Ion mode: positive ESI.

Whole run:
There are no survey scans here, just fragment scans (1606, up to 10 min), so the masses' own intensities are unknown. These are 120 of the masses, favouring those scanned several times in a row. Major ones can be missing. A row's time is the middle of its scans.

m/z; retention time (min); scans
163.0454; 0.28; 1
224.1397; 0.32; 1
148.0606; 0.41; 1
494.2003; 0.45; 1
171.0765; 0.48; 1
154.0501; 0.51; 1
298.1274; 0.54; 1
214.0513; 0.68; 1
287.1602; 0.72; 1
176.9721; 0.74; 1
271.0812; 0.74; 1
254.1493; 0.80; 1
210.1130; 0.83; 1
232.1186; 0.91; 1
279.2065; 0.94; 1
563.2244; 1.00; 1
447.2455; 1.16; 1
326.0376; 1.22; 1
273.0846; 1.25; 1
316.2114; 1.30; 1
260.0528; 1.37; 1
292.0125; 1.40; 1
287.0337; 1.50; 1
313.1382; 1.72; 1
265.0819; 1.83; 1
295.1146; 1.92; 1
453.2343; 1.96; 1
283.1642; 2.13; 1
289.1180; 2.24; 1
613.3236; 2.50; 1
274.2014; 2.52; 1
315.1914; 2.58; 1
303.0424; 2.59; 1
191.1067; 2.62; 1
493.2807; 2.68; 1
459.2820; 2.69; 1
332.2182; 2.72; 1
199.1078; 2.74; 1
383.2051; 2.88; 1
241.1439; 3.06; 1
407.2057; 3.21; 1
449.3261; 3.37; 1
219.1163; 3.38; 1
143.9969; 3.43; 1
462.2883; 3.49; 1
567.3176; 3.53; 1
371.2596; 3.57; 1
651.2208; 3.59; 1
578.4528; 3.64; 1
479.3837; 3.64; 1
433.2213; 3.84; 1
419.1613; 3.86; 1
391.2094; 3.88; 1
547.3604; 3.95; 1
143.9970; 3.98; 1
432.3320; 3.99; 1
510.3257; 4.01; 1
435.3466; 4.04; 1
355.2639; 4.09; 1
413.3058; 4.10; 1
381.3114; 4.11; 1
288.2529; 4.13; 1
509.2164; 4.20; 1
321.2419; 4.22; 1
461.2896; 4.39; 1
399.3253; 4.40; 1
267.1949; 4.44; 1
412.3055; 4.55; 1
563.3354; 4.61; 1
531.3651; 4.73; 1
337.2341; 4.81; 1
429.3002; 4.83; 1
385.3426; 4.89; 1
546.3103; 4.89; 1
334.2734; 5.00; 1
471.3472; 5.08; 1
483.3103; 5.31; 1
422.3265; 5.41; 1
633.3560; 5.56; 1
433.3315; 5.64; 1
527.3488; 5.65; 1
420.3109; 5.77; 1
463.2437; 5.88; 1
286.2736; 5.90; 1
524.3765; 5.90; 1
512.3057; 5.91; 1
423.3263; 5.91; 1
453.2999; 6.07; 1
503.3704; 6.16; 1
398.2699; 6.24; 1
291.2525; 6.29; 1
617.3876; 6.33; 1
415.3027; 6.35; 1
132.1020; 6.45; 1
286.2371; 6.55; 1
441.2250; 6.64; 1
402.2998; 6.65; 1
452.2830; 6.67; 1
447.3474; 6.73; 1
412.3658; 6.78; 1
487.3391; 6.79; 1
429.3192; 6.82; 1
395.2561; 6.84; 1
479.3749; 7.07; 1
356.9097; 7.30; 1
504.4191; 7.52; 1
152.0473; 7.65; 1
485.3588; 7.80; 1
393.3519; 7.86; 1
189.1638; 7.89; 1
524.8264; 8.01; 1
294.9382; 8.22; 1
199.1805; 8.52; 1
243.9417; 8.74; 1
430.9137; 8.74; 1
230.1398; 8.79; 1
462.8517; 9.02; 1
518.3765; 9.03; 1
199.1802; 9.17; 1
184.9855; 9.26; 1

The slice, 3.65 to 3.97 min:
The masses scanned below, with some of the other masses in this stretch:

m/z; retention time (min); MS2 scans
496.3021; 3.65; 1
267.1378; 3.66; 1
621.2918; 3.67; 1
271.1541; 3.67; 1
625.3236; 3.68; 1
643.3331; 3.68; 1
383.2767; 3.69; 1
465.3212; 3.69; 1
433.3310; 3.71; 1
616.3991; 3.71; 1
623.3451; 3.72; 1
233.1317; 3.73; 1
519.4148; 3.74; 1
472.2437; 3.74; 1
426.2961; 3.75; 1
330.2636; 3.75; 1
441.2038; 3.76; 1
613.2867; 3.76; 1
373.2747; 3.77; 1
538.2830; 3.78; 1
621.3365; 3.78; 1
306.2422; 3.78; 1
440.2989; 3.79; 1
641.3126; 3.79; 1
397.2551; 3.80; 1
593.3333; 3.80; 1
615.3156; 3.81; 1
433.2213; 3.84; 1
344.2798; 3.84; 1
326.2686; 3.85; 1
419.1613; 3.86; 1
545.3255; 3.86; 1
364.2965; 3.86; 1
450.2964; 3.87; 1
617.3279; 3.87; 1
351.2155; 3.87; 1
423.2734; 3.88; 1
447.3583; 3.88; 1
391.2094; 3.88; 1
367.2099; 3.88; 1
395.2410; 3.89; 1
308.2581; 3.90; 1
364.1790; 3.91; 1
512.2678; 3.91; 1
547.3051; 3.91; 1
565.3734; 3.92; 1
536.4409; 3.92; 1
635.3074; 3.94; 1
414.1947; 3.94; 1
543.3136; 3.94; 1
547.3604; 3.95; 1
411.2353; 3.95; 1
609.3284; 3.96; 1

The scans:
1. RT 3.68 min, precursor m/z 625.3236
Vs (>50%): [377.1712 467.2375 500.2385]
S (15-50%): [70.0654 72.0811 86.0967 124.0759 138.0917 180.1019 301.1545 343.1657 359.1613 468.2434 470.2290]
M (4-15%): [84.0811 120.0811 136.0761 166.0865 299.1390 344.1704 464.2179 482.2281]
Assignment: Likely formula C33H44N4O8 ([M+H]+, ion C33H45N4O8+).
Peak formulas, by exact mass:
  m/z 70.0654 C4H8N+
  m/z 72.0811 C4H10N+
  m/z 84.0811 C5H10N+
  m/z 86.0967 C5H12N+
  m/z 120.0811 C8H10N+
  m/z 124.0759 C7H10NO+
  m/z 136.0761 C8H10NO+
  m/z 138.0917 C8H12NO+
  m/z 166.0865 C9H12NO2+
  m/z 180.1019 C10H14NO2+
  m/z 299.1390 C17H19N2O3+
  m/z 301.1545 C17H21N2O3+
  m/z 343.1657 C19H23N2O4+
  m/z 344.1704 C16H26NO7+
  m/z 359.1613 C19H23N2O5+
  m/z 377.1712 C19H25N2O6+
  m/z 464.2179 C26H30N3O5+ (C7H15NO3 lost)
  m/z 467.2375 C23H35N2O8+ (C10H10N2 lost)
  m/z 470.2290 C25H32N3O6+ (C8H13NO2 lost)
  m/z 482.2281 C26H32N3O6+ (C7H13NO2 lost)
  m/z 500.2385 C26H34N3O7+ (C7H11NO lost)

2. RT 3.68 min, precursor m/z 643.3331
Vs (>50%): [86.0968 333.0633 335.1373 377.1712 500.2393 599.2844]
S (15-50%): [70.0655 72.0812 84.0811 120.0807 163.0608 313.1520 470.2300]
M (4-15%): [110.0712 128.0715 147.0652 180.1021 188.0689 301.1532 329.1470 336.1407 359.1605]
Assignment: Best ion formula, uncertain: C33H47N4O9+. This ion alone may not settle the call.
Peak formulas, by exact mass:
  m/z 70.0655 C4H8N+
  m/z 72.0812 C4H10N+
  m/z 84.0811 C5H10N+
  m/z 86.0968 C5H12N+
  m/z 110.0712 C5H8N3+
  m/z 120.0807 C8H10N+
  m/z 128.0715 C6H10NO2+
  m/z 147.0652 C6H11O4+
  m/z 180.1021 C10H14NO2+
  m/z 301.1532 C17H21N2O3+
  m/z 313.1520 C13H21N4O5+
  m/z 329.1470 C13H21N4O6+
  m/z 333.0633 C17H9N4O4+
  m/z 359.1605 C19H23N2O5+
  m/z 377.1712 C19H25N2O6+
  m/z 470.2300 C25H32N3O6+ (C8H15NO3 lost)
  m/z 500.2393 C26H34N3O7+ (C7H13NO2 lost)
  m/z 599.2844 C31H41N3O9+•

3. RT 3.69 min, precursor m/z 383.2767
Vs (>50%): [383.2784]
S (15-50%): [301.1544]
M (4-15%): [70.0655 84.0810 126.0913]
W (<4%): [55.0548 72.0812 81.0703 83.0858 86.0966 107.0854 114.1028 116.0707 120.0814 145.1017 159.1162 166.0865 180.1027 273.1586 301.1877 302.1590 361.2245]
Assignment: By mass alone: 159.1162 C12H15+, 145.1017 C11H13+, 120.0814 C8H10N+, 116.0707 C5H10NO2+, 107.0854 C8H11+, 86.0966 C5H12N+, 84.0810 C5H10N+, 83.0858 C6H11+, 81.0703 C6H9+, 72.0812 C4H10N+, 70.0655 C4H8N+, 55.0548 C4H7+. No confident formula. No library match.

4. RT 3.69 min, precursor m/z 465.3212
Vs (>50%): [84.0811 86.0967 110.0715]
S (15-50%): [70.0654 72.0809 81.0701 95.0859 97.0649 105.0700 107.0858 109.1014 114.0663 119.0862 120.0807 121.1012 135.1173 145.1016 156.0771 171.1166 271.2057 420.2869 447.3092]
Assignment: Losses from the precursor: H2O to 447.3092. By mass alone: 171.1166 C13H15+, 145.1016 C11H13+, 135.1173 C10H15+, 121.1012 C9H13+, 120.0807 C8H10N+, 119.0862 C9H11+, 109.1014 C8H13+, 107.0858 C8H11+, 105.0700 C8H9+, 95.0859 C7H11+, 86.0967 C5H12N+, 84.0811 C5H10N+, 81.0701 C6H9+, 72.0809 C4H10N+, 70.0654 C4H8N+. No confident formula. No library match.

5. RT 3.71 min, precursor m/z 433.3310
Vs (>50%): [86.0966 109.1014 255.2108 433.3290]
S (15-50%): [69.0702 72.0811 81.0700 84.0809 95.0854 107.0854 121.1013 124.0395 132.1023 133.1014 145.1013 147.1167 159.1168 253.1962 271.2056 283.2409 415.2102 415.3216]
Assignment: Losses from the precursor: H2O to 415.3216. By mass alone: 159.1168 C12H15+, 147.1167 C11H15+, 145.1013 C11H13+, 133.1014 C10H13+, 132.1023 C6H14NO2+, 121.1013 C9H13+, 109.1014 C8H13+, 107.0854 C8H11+, 95.0854 C7H11+, 86.0966 C5H12N+, 84.0809 C5H10N+, 81.0700 C6H9+, 72.0811 C4H10N+, 69.0702 C5H9+. No confident formula. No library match.

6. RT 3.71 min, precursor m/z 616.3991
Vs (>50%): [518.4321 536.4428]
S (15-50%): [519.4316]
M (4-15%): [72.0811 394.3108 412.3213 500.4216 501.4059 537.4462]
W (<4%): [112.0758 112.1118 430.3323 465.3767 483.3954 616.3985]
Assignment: Likely formula C31H57N3O7S ([M+H]+, ion C31H58N3O7S+).
Peak formulas, by exact mass:
  m/z 72.0811 C4H10N+
  m/z 394.3108 C19H44N3O3S+
  m/z 518.4321 C31H56N3O3+ (H2O4S lost)
  m/z 536.4428 C31H58N3O4+ (SO3 lost)
  m/z 616.3985 C31H58N3O7S+ precursor
Chance of each structure for C31H57N3O7S [M+H]+:
  CC(CCC(=O)NCCCCNCCCN)C1CCC2C3C(O)CC4CC(OS(=O)(=O)O)CCC4(C)C3CC(O)C12C (in silico) 0.07
  CC(CCC(=O)NCCCNCCCCN)C1CCC2C3C(O)CC4CC(OS(=O)(=O)O)CCC4(C)C3CC(O)C12C (in silico) 0.07
  other 0.86

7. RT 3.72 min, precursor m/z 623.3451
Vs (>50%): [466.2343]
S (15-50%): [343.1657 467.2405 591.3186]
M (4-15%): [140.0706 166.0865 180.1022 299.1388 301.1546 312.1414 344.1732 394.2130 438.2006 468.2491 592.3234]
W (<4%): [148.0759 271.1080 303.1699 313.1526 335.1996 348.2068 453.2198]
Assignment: Best ion formula, uncertain: C34H47N4O7+.
Peak formulas, by exact mass:
  m/z 140.0706 C7H10NO2+
  m/z 166.0865 C9H12NO2+
  m/z 180.1022 C10H14NO2+
  m/z 299.1388 C17H19N2O3+
  m/z 301.1546 C17H21N2O3+
  m/z 343.1657 C19H23N2O4+
  m/z 344.1732 C19H24N2O4+•
  m/z 394.2130 C23H28N3O3+
  m/z 438.2006 C24H28N3O5+ (C10H19NO2 lost)
  m/z 466.2343 C26H32N3O5+ (C8H15NO2 lost)
  m/z 468.2491 C26H34N3O5+ (C8H13NO2 lost)
  m/z 591.3186 C33H43N4O6+ (CH4O lost)

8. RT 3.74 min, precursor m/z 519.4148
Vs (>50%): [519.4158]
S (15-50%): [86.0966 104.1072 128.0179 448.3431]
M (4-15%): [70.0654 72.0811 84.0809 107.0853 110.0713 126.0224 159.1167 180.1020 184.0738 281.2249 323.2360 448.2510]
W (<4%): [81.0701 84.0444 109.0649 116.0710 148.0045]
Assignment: By mass alone: 159.1167 C12H15+, 116.0710 C5H10NO2+, 110.0713 C5H8N3+, 107.0853 C8H11+, 104.1072 C5H14NO+, 86.0966 C5H12N+, 84.0809 C5H10N+, 84.0444 C4H6NO+, 81.0701 C6H9+, 72.0811 C4H10N+, 70.0654 C4H8N+. No confident formula. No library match.

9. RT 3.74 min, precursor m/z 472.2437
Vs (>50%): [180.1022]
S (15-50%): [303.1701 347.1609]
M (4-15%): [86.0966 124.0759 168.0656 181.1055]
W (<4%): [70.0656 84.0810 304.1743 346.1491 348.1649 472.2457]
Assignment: Best ion formula, uncertain: C25H34N3O6+. This spectrum alone may not be enough to confirm it.
Peak formulas, by exact mass:
  m/z 86.0966 C5H12N+
  m/z 124.0759 C7H10NO+
  m/z 168.0656 C8H10NO3+
  m/z 180.1022 C10H14NO2+
  m/z 303.1701 C17H23N2O3+ (C8H11NO3 lost)
  m/z 347.1609 C18H23N2O5+ (C7H11NO lost)
  m/z 472.2457 C25H34N3O6+ precursor
Chance of each structure for C25H33N3O6 [M+H]+:
  O=C(C=Cc1ccc(O)c(O)c1)NCCCCNCCCNC(=O)CCc1ccc(O)c(O)c1 0.12
  NCCCCN(CCCNC(=O)CCc1ccc(O)c(O)c1)C(=O)C=Cc1ccc(O)c(O)c1 (in silico) 0.03
  other 0.85

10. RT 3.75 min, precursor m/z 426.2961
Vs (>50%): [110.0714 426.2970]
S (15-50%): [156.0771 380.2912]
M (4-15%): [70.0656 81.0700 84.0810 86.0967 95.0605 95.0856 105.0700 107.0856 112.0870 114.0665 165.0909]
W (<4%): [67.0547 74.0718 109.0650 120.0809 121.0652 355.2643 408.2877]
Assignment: C22H40N3O5+ fits the precursor's mass; [M+H]+ of C22H39N3O5. Structure not assigned.
Peak formulas, by exact mass:
  m/z 67.0547 C5H7+
  m/z 70.0656 C4H8N+
  m/z 81.0700 C6H9+
  m/z 84.0810 C5H10N+
  m/z 86.0967 C5H12N+
  m/z 95.0605 C5H7N2+
  m/z 95.0856 C7H11+
  m/z 105.0700 C8H9+
  m/z 107.0856 C8H11+
  m/z 110.0714 C5H8N3+
  m/z 112.0870 C5H10N3+
  m/z 114.0665 C4H8N3O+
  m/z 120.0809 C8H10N+
  m/z 121.0652 C8H9O+
  m/z 156.0771 C6H10N3O2+
  m/z 165.0909 C10H13O2+
  m/z 380.2912 C21H38N3O3+ (CH2O2 lost)
  m/z 426.2970 C22H40N3O5+ precursor

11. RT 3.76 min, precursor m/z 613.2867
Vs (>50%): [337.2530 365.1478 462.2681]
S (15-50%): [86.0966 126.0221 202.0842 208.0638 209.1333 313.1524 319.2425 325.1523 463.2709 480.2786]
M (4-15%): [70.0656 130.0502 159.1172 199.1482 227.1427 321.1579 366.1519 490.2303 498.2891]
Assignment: By mass alone: 159.1172 C12H15+, 130.0502 C5H8NO3+, 86.0966 C5H12N+, 70.0656 C4H8N+. No confident formula. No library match.

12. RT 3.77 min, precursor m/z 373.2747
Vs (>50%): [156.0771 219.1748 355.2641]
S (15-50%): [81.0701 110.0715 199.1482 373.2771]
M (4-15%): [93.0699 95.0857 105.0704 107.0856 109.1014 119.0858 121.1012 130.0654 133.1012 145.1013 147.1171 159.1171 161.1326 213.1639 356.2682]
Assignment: Best ion formula, uncertain: C24H37O3+.
Peak formulas, by exact mass:
  m/z 81.0701 C6H9+
  m/z 93.0699 C7H9+
  m/z 95.0857 C7H11+
  m/z 105.0704 C8H9+
  m/z 107.0856 C8H11+
  m/z 109.1014 C8H13+
  m/z 119.0858 C9H11+
  m/z 121.1012 C9H13+
  m/z 133.1012 C10H13+
  m/z 145.1013 C11H13+
  m/z 147.1171 C11H15+
  m/z 159.1171 C12H15+
  m/z 161.1326 C12H17+
  m/z 199.1482 C15H19+ (C9H18O3 lost)
  m/z 213.1639 C16H21+ (C8H16O3 lost)
  m/z 219.1748 C15H23O+ (C9H14O2 lost)
  m/z 355.2641 C24H35O2+ (H2O lost)
  m/z 373.2771 C24H37O3+ precursor

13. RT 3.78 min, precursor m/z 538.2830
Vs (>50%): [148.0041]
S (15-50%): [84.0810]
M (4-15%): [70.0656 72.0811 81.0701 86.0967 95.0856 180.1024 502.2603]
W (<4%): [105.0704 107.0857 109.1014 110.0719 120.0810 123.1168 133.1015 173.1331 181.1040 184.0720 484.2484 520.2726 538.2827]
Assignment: Likely formula C26H45NO7S ([M+Na]+, ion C26H45NNaO7S+). Likely class: Steroids and steroid derivatives.
Peak formulas, by exact mass:
  m/z 70.0656 C4H8N+
  m/z 72.0811 C4H10N+
  m/z 81.0701 C6H9+
  m/z 84.0810 C5H10N+
  m/z 86.0967 C5H12N+
  m/z 95.0856 C7H11+
  m/z 148.0041 C2H7NNaO3S+
  m/z 180.1024 C10H14NO2+
  m/z 538.2827 C26H45NNaO7S+ precursor

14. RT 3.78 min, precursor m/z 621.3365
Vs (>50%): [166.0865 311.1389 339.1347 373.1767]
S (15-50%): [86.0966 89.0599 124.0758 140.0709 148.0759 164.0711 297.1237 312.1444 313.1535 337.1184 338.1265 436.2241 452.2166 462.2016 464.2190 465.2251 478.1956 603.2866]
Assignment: By mass alone: 140.0709 C7H10NO2+, 89.0599 C4H9O2+, 86.0966 C5H12N+. No confident formula. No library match.

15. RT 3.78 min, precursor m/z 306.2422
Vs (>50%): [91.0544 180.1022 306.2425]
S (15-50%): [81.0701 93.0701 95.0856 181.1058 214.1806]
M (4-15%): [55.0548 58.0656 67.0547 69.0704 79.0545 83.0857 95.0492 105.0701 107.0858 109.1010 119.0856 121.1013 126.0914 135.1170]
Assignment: The ion is C19H32NO2+.
Peak formulas, by exact mass:
  m/z 55.0548 C4H7+
  m/z 58.0656 C3H8N+
  m/z 67.0547 C5H7+
  m/z 69.0704 C5H9+
  m/z 79.0545 C6H7+
  m/z 81.0701 C6H9+
  m/z 83.0857 C6H11+
  m/z 91.0544 C7H7+
  m/z 93.0701 C7H9+
  m/z 95.0492 C6H7O+
  m/z 95.0856 C7H11+
  m/z 105.0701 C8H9+
  m/z 107.0858 C8H11+ (C11H21NO2 lost)
  m/z 109.1010 C8H13+ (C11H19NO2 lost)
  m/z 119.0856 C9H11+ (C10H21NO2 lost)
  m/z 121.1013 C9H13+ (C10H19NO2 lost)
  m/z 126.0914 C7H12NO+ (C12H20O lost)
  m/z 135.1170 C10H15+ (C9H17NO2 lost)
  m/z 180.1022 C10H14NO2+ (C9H18 lost)
  m/z 214.1806 C12H24NO2+ (C7H8 lost)
  m/z 306.2425 C19H32NO2+ precursor

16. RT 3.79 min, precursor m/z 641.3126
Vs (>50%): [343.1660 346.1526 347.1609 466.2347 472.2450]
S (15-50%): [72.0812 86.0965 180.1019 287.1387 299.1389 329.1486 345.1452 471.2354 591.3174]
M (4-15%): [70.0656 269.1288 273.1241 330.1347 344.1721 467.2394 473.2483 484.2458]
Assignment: By mass alone: 86.0965 C5H12N+, 72.0812 C4H10N+, 70.0656 C4H8N+. No confident formula. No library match.

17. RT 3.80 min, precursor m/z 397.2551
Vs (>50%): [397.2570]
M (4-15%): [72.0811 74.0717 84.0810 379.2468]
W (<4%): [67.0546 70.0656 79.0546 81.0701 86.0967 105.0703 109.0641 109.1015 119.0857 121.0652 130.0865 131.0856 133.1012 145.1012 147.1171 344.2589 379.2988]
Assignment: Ranked ion formulas (unconfirmed): C18H33N6O4+, score 0.55. The first would be C18H32N6O4 as [M+H]+. If C18H33N6O4+: peaks explained: 379.2468 C18H31N6O3+, 147.1171 C11H15+, 145.1012 C11H13+, 133.1012 C10H13+, 131.0856 C10H11+, 130.0865 C6H12NO2+, 121.0652 C8H9O+, 119.0857 C9H11+, 109.1015 C8H13+, 109.0641 C7H9O+, 105.0703 C8H9+, 86.0967 C5H12N+, 84.0810 C5H10N+, 81.0701 C6H9+, 79.0546 C6H7+, 72.0811 C4H10N+, 70.0656 C4H8N+, 67.0546 C5H7+. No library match.

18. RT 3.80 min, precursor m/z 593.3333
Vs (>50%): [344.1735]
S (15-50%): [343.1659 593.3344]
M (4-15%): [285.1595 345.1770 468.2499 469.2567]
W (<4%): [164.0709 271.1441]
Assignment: Likely formula C33H44N4O6 ([M+H]+, ion C33H45N4O6+).
Peak formulas, by exact mass:
  m/z 285.1595 C17H21N2O2+
  m/z 343.1659 C19H23N2O4+
  m/z 344.1735 C19H24N2O4+•
  m/z 468.2499 C26H34N3O5+ (C7H11NO lost)
  m/z 469.2567 C28H37O6+ (C5H8N4 lost)
  m/z 593.3344 C33H45N4O6+ precursor
Chance of each structure for C33H44N4O6 [M+H]+:
  CCC1=C(C)C(Cc2[nH]c(C=C3N=C(CC4NC(=O)C(C)C4CC)C(C)=C3CCC(=O)O)c(CCC(=O)O)c2C)NC1=O (in silico) 0.16
  other 0.84

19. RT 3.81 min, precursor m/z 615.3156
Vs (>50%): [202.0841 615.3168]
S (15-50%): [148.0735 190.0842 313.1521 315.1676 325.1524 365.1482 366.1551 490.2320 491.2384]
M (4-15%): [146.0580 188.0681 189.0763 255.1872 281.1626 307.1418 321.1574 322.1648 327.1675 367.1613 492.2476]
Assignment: Appears at about the same time as scan 18, and together they fit one molecule, C33H44N4O6, as [M+H]+ there and [M+Na]+ here. [M+Na]+ of C33H44N4O6; best candidate, uncertain: Urobilinogen, CCC1=C(C)C(Cc2[nH]c(Cc3[nH]c(CC4NC(=O)C(C)=C4CC)c(C)c3CCC(=O)O)c(CCC(=O)O)c2C)NC1=O.
Peak formulas, by exact mass:
  m/z 146.0580 C7H9NNaO+
  m/z 148.0735 C7H11NNaO+
  m/z 188.0681 C9H11NNaO2+
  m/z 190.0842 C9H13NNaO2+
  m/z 202.0841 C10H13NNaO2+
  m/z 255.1872 C17H23N2+
  m/z 322.1648 C17H24NO5+
  m/z 491.2384 C28H36NaO6+ (C5H8N4 lost)
  m/z 615.3168 C33H44N4NaO6+ precursor
Chance of each structure for C33H44N4O6 [M+Na]+:
  Urobilinogen, CCC1=C(C)C(Cc2[nH]c(Cc3[nH]c(CC4NC(=O)C(C)=C4CC)c(C)c3CCC(=O)O)c(CCC(=O)O)c2C)NC1=O 0.64
  CCC1=C(C)C(Cc2[nH]c(Cc3[nH]c(CC4NC(=O)C(CC)=C4C)c(C)c3CCC(=O)O)c(CCC(=O)O)c2C)NC1=O 0.04
  other 0.32

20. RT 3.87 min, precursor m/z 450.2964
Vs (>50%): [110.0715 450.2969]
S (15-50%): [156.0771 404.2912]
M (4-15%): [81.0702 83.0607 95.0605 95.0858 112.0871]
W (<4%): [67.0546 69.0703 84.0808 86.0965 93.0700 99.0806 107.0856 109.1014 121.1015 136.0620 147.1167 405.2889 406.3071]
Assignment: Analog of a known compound (CC12CCC(O)CC1CCC1C2C(O)CC2(C)C1CCC2(O)C(CO)NC(Cc1cnc[nH]1)C(=O)O); mass difference -56.0262, -C3H4O. So [M+H]+ of C24H39N3O5. The formula is firmer than the structure.
Peak formulas, by exact mass:
  m/z 81.0702 C6H9+
  m/z 83.0607 C4H7N2+
  m/z 93.0700 C7H9+
  m/z 95.0605 C5H7N2+
  m/z 95.0858 C7H11+
  m/z 107.0856 C8H11+
  m/z 109.1014 C8H13+
  m/z 110.0715 C5H8N3+
  m/z 112.0871 C5H10N3+
  m/z 121.1015 C9H13+
  m/z 147.1167 C11H15+
  m/z 156.0771 C6H10N3O2+
  m/z 404.2912 C23H38N3O3+ (CH2O2 lost)
  m/z 406.3071 C23H40N3O3+ (CO2 lost)
  m/z 450.2969 C24H40N3O5+ precursor

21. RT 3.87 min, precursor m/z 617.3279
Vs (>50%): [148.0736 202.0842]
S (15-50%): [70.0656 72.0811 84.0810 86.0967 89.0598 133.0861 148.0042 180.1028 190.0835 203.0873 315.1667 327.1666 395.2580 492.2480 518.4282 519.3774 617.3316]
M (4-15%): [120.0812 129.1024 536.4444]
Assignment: By mass alone: 120.0812 C8H10N+, 89.0598 C4H9O2+, 86.0967 C5H12N+, 84.0810 C5H10N+, 72.0811 C4H10N+, 70.0656 C4H8N+. No confident formula. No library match.

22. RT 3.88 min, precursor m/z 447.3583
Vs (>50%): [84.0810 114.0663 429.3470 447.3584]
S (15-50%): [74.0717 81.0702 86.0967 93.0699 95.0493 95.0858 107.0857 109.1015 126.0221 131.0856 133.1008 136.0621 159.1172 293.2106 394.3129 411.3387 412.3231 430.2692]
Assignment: Best ion formula, uncertain: C27H47N2O3+.
Peak formulas, by exact mass:
  m/z 81.0702 C6H9+
  m/z 84.0810 C5H10N+
  m/z 86.0967 C5H12N+
  m/z 93.0699 C7H9+
  m/z 95.0493 C6H7O+
  m/z 95.0858 C7H11+
  m/z 107.0857 C8H11+
  m/z 109.1015 C8H13+
  m/z 131.0856 C10H11+
  m/z 133.1008 C10H13+
  m/z 159.1172 C12H15+
  m/z 293.2106 C18H29O3+ (C9H18N2 lost)
  m/z 394.3129 C27H40NO+ (2 H2O + NH3 lost)
  m/z 411.3387 C27H43N2O+ (2 H2O lost)
  m/z 412.3231 C27H42NO2+ (H2O + NH3 lost)
  m/z 429.3470 C27H45N2O2+ (H2O lost)
  m/z 447.3584 C27H47N2O3+ precursor

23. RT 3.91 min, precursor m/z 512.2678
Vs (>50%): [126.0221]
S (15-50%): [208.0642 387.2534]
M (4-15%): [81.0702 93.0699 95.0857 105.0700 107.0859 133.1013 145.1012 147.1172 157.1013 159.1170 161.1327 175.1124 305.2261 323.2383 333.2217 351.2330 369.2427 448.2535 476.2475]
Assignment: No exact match. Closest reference: taurohyocholic acid, CC(CCC(=O)NCCS(=O)(=O)O)C1CCC2C3C(O)C(O)C4CC(O)CCC4(C)C3CCC12C ([M+H-2H2O]+ 480.2778), shifted by +31.9898 (+O2). Ion formula C26H42NO7S+. Suggests two more oxygens. Treat the relationship as a lead only.
Peak formulas, by exact mass:
  m/z 81.0702 C6H9+
  m/z 93.0699 C7H9+
  m/z 95.0857 C7H11+
  m/z 105.0700 C8H9+
  m/z 107.0859 C8H11+
  m/z 126.0221 C2H8NO3S+
  m/z 133.1013 C10H13+
  m/z 145.1012 C11H13+
  m/z 147.1172 C11H15+
  m/z 157.1013 C12H13+
  m/z 159.1170 C12H15+
  m/z 161.1327 C12H17+
  m/z 175.1124 C12H15O+
  m/z 208.0642 C7H14NO4S+
  m/z 351.2330 C24H31O2+
  m/z 369.2427 C24H33O3+
  m/z 387.2534 C24H35O4+ (C2H7NO3S lost)

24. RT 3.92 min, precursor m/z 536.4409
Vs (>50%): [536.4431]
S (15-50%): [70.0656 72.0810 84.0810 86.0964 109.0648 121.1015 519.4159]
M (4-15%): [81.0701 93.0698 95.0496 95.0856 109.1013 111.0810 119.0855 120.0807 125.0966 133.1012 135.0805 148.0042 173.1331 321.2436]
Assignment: Level 4: C31H58N3O4+.
Peak formulas, by exact mass:
  m/z 70.0656 C4H8N+
  m/z 72.0810 C4H10N+
  m/z 81.0701 C6H9+
  m/z 84.0810 C5H10N+
  m/z 86.0964 C5H12N+
  m/z 93.0698 C7H9+
  m/z 95.0496 C6H7O+
  m/z 95.0856 C7H11+
  m/z 109.0648 C7H9O+
  m/z 109.1013 C8H13+
  m/z 111.0810 C7H11O+
  m/z 119.0855 C9H11+
  m/z 120.0807 C8H10N+
  m/z 121.1015 C9H13+
  m/z 125.0966 C8H13O+
  m/z 133.1012 C10H13+
  m/z 135.0805 C9H11O+
  m/z 173.1331 C13H17+
  m/z 321.2436 C20H33O3+
  m/z 519.4159 C31H55N2O4+ (NH3 lost)
  m/z 536.4431 C31H58N3O4+ precursor

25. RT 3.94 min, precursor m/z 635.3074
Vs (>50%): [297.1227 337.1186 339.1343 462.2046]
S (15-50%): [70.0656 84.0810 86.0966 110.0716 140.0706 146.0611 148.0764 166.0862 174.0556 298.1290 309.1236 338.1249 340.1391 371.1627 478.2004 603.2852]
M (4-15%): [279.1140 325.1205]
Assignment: Likely formula C34H42N4O8 ([M+H]+, ion C34H43N4O8+). Likely class: Tetrapyrroles and derivatives.
Peak formulas, by exact mass:
  m/z 70.0656 C4H8N+
  m/z 84.0810 C5H10N+
  m/z 86.0966 C5H12N+
  m/z 110.0716 C5H8N3+
  m/z 140.0706 C7H10NO2+
  m/z 146.0611 C9H8NO+
  m/z 148.0764 C9H10NO+
  m/z 166.0862 C9H12NO2+
  m/z 174.0556 C10H8NO2+
  m/z 279.1140 C17H15N2O2+
  m/z 297.1227 C17H17N2O3+
  m/z 309.1236 C18H17N2O3+
  m/z 337.1186 C19H17N2O4+
  m/z 339.1343 C19H19N2O4+
  m/z 603.2852 C33H39N4O7+ (CH4O lost)
Chance of each structure for C34H42N4O8 [M+H]+:
  CCC1=C(C)C(Cc2[nH]c(C3c4[nH]c(CC5NC(=O)C(C)=C5CCO)c(C)c4C(=O)C3C(=O)OC)c(CCC(=O)O)c2C)NC1=O (in silico) 0.12
  other 0.88

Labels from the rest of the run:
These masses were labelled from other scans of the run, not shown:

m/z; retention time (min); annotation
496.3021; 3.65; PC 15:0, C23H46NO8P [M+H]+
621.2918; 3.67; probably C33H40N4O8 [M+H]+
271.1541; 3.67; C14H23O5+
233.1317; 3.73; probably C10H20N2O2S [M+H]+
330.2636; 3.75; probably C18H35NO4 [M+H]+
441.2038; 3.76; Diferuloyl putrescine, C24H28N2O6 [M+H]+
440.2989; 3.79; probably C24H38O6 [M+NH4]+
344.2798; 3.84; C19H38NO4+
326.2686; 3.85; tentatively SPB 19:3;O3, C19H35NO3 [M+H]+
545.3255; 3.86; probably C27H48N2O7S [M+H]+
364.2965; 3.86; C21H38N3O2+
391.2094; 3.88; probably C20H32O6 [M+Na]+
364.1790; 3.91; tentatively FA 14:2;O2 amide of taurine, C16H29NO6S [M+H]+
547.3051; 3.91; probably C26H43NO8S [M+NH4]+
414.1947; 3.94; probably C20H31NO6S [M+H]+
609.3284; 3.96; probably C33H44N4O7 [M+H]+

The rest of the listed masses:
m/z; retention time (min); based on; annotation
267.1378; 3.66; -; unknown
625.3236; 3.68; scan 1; probably C33H44N4O8 [M+H]+
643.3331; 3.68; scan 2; tentatively C33H47N4O9+
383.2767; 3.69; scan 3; unknown
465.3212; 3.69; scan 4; unknown
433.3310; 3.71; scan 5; unknown
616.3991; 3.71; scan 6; probably C31H57N3O7S [M+H]+
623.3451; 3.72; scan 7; tentatively C34H47N4O7+
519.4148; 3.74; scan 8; unknown
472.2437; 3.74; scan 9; tentatively C25H34N3O6+
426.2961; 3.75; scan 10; probably C22H39N3O5 [M+H]+
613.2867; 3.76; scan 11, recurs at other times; unknown (perhaps background, or a peak's tail)
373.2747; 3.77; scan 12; tentatively C24H37O3+
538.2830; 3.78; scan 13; probably C26H45NO7S [M+Na]+
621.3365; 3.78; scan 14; unknown
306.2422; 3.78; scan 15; C19H32NO2+
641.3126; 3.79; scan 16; unknown
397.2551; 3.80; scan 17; unknown
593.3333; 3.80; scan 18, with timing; probably [M+H]+ of the molecule that gives 615.3156 (tentatively Urobilinogen)
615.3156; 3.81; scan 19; tentatively Urobilinogen, C33H44N4O6 [M+Na]+
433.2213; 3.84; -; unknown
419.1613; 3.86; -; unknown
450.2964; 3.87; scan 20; probably C24H39N3O5 [M+H]+
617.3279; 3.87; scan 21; unknown
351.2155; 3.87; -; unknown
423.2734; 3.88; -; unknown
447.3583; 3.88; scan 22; tentatively C27H47N2O3+
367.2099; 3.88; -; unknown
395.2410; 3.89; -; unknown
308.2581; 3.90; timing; probably [M+H-H2O]+ of the molecule that gives 326.2686 (tentatively SPB 19:3;O3)
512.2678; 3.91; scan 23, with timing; probably [M+H-H2O]+ of the molecule that gives 547.3051 (C26H43NO8S)
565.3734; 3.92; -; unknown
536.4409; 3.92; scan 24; C31H58N3O4+
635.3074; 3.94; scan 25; probably C34H42N4O8 [M+H]+
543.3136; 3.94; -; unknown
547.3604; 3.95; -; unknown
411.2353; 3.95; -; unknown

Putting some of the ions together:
- At 3.81 min, 2 masses probably come from one molecule, tentatively Urobilinogen (C33H44N4O6): 615.3156 [M+Na]+ and 593.3333 [M+H]+.
- At 3.85 min, 2 masses probably come from one molecule, tentatively SPB 19:3;O3 (C19H35NO3): 326.2686 [M+H]+ and 308.2581 [M+H-H2O]+.
- At 3.91 min, 2 masses probably come from one molecule, C26H43NO8S: 547.3051 [M+NH4]+ and 512.2678 [M+H-H2O]+.